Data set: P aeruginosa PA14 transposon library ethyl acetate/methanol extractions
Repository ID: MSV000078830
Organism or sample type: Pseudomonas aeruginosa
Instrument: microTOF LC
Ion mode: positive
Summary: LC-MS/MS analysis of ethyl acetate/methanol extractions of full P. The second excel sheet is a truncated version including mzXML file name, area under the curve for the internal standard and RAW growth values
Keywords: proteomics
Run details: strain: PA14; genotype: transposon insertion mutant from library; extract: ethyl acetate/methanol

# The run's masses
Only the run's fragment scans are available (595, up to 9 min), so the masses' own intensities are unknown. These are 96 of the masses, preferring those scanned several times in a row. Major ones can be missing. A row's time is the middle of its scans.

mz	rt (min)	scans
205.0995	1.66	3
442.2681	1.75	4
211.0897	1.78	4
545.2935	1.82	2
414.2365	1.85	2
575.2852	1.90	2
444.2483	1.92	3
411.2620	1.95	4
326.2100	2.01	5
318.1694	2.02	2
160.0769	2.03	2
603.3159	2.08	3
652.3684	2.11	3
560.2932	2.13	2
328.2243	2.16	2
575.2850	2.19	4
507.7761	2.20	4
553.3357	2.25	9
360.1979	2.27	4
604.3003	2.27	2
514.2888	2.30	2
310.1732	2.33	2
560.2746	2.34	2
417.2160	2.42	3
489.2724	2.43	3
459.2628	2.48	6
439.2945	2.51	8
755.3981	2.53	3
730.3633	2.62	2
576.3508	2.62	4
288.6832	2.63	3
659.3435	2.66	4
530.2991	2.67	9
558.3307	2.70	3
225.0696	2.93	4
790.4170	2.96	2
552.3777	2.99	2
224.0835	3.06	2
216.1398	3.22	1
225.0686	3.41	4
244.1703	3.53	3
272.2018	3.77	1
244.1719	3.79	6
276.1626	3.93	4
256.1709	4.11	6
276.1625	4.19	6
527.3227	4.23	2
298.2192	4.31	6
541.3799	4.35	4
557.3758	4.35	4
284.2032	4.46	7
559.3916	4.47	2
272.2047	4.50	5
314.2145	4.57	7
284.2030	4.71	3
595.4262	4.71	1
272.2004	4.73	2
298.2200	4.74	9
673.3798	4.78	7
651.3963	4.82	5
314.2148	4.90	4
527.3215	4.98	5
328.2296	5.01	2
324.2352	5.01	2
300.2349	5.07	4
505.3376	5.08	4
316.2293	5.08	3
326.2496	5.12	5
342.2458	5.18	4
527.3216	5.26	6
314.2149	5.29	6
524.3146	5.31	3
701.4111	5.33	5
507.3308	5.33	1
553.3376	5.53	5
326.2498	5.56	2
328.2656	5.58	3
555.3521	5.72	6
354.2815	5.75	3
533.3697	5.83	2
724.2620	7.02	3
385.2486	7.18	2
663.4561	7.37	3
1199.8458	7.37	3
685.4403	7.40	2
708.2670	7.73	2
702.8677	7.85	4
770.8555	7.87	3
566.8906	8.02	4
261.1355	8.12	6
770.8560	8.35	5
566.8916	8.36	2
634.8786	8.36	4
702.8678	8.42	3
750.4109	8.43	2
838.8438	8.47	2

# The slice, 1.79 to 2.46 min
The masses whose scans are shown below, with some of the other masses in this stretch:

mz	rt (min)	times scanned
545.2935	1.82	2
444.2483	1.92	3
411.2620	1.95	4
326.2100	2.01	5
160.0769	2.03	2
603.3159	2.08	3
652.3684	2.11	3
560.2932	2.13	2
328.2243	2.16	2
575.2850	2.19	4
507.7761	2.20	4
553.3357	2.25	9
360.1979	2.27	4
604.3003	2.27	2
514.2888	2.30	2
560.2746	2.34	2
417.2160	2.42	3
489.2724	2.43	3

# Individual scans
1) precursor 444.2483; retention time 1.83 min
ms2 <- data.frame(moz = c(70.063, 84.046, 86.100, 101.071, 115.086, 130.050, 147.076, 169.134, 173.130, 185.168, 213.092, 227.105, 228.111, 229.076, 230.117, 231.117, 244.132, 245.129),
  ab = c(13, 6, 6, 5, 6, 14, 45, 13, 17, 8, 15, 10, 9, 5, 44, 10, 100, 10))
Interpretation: C19H34N5O7+; most likely C19H33N5O7 as [M+H]+. No structure assigned.
Peak assignments:
70.063: C4H8N+
84.046: C4H6NO+
101.071: C4H9N2O+
115.086: C5H11N2O+
130.050: C5H8NO3+
147.076: C5H11N2O3+
169.134: C9H17N2O+
173.130: C8H17N2O2+
213.092: C14H13O2+
230.117: C14H16NO2+
Ranked candidates for C19H33N5O7 [M+H]+:
CCC(C)C(NC(=O)C(N)CO)C(=O)N1CCCC1C(=O)NC(CCC(N)=O)C(=O)O (in silico) (9%)
CC(C)CC(NC(=O)C(N)CO)C(=O)N1CCCC1C(=O)NC(CCC(N)=O)C(=O)O (in silico) (6%)
something else (85%)

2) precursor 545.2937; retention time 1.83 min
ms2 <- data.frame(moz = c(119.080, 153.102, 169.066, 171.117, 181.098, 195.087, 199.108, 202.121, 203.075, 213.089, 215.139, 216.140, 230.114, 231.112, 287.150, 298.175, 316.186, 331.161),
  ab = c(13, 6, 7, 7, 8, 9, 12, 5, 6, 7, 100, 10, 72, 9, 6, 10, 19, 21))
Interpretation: C23H41N6O9+; most likely C23H40N6O9 as [M+H]+. No structure assigned. Likely class: Carboxylic acids and derivatives.
Peak assignments:
119.080: C4H11N2O2+
153.102: C8H13N2O+
171.117: C13H15+
181.098: C9H13N2O2+
199.108: C9H15N2O3+
215.139: C10H19N2O3+
230.114: C9H16N3O4+
231.112: C13H15N2O2+
Ranked candidates for C23H40N6O9 [M+H]+:
CC(C)C(NC(=O)C1CCCN1C(=O)C(NC(=O)C(CCC(N)=O)NC(=O)C(N)C(C)O)C(C)O)C(=O)O (in silico) (22%)
something else (78%)

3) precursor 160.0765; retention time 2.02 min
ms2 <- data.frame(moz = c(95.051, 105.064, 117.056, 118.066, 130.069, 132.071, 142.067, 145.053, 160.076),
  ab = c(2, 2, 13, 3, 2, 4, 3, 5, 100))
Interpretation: C10H10NO+; most likely C10H9NO as [M+H]+. No structure assigned.
Peak assignments:
95.051: C6H7O+ (C4H3N lost)
118.066: C8H8N+ (C2H2O lost)
142.067: C10H8N+ (H2O lost)
160.076: C10H10NO+ (precursor)
Ranked candidates for C10H9NO [M+H]+:
6-methoxyquinoline, COc1ccc2ncccc2c1 (44%)
CC12C=CC(O1)c1ncccc12 (12%)
5,6-dihydrocyclohepta[c]pyridin-7-one, O=C1C=Cc2cnccc2CC1 (4%)
something else (40%)

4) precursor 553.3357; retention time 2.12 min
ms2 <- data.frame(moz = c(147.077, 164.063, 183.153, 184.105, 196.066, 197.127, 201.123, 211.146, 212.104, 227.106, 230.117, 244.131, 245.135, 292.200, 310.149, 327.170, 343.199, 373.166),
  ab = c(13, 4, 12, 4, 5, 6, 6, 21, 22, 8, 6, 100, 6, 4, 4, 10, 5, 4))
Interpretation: C26H45N6O7+; most likely C26H44N6O7 as [M+H]+. No structure assigned.
Peak assignments:
147.077: C5H11N2O3+
197.127: C10H17N2O2+
201.123: C9H17N2O3+
230.117: C14H16NO2+
310.149: C13H20N5O4+
327.170: C14H23N4O5+

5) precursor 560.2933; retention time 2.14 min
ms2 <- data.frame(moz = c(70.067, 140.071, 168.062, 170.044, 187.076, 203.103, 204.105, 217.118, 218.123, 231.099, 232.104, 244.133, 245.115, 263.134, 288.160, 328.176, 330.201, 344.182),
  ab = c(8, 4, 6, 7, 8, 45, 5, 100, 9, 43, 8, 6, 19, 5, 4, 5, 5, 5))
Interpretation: C24H42N5O10+; most likely C24H41N5O10 as [M+H]+. No structure assigned. Likely class: Polypeptides.
Peak assignments:
140.071: C7H10NO2+
168.062: C3H10N3O5+
187.076: C12H11O2+
203.103: C8H15N2O4+
217.118: C9H17N2O4+
244.133: C15H18NO2+
263.134: C9H19N4O5+
288.160: C17H22NO3+
328.176: C16H26NO6+
344.182: C15H26N3O6+
Ranked candidates for C24H41N5O10 [M+H]+:
CCC(C)C(NC(=O)C(CCC(=O)O)NC(=O)C(N)C(C)O)C(=O)N1CCCC1C(=O)NC(C(=O)O)C(C)O (in silico) (10%)
CC(C)CC(NC(=O)C(CCC(=O)O)NC(=O)C(N)C(C)O)C(=O)N1CCCC1C(=O)NC(C(=O)O)C(C)O (in silico) (4%)
something else (86%)

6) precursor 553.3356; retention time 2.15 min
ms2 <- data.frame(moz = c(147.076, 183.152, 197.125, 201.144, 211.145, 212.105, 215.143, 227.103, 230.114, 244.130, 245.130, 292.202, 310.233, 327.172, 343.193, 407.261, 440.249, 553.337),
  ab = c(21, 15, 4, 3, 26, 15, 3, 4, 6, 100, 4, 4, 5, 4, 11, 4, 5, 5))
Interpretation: C26H45N6O7+; most likely C26H44N6O7 as [M+H]+. No structure assigned.
Peak assignments:
147.076: C5H11N2O3+
197.125: C5H17N4O4+
211.145: C11H19N2O2+
230.114: C9H16N3O4+
244.130: C10H18N3O4+
310.233: C13H32N3O5+
553.337: C26H45N6O7+ (precursor)

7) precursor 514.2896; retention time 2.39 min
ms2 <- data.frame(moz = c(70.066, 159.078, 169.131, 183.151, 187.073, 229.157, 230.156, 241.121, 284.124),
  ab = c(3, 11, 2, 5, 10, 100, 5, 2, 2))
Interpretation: Composition C23H40N5O8+; not identified further.
Peak assignments:
159.078: C6H11N2O3+
183.151: C10H19N2O+
187.073: C7H11N2O4+
230.156: C15H20NO+

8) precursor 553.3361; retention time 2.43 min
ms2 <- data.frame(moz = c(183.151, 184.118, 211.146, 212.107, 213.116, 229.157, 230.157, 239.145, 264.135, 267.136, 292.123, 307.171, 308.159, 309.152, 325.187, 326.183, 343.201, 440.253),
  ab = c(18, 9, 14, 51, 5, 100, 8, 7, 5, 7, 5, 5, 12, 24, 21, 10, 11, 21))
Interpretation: C26H45N6O7+; most likely C26H44N6O7 as [M+H]+. No structure assigned.
Peak assignments:
183.151: C10H19N2O+
184.118: C7H14N5O+
212.107: C14H14NO+
264.135: C13H18N3O3+
292.123: C9H18N5O6+
325.187: C15H25N4O4+
326.183: C14H24N5O4+

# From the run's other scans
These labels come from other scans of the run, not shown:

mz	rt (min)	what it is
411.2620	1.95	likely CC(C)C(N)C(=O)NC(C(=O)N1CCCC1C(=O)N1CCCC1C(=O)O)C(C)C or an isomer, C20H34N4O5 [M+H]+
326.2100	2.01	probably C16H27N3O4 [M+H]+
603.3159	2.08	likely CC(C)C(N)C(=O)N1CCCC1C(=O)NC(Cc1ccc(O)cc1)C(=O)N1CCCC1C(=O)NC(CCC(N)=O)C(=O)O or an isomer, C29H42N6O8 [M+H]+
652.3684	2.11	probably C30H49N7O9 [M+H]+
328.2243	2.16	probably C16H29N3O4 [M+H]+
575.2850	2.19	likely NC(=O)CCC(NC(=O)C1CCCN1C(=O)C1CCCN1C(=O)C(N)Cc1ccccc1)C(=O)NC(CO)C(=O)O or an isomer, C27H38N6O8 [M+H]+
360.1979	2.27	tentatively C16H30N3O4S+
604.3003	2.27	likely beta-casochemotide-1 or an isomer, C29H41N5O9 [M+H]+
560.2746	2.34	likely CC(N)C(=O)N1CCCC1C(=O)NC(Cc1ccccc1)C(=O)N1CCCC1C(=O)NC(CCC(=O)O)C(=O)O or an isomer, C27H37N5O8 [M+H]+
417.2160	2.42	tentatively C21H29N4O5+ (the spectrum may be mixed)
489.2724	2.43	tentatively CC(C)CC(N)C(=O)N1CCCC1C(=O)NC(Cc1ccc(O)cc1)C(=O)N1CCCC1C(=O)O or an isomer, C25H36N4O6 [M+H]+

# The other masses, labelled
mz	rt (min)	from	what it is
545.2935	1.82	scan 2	probably C23H40N6O9 [M+H]+
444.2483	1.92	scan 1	probably C19H33N5O7 [M+H]+
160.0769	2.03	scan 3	probably C10H9NO [M+H]+
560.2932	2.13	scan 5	probably C24H41N5O10 [M+H]+
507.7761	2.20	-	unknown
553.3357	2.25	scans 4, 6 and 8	probably C26H44N6O7 [M+H]+
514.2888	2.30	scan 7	C23H40N5O8+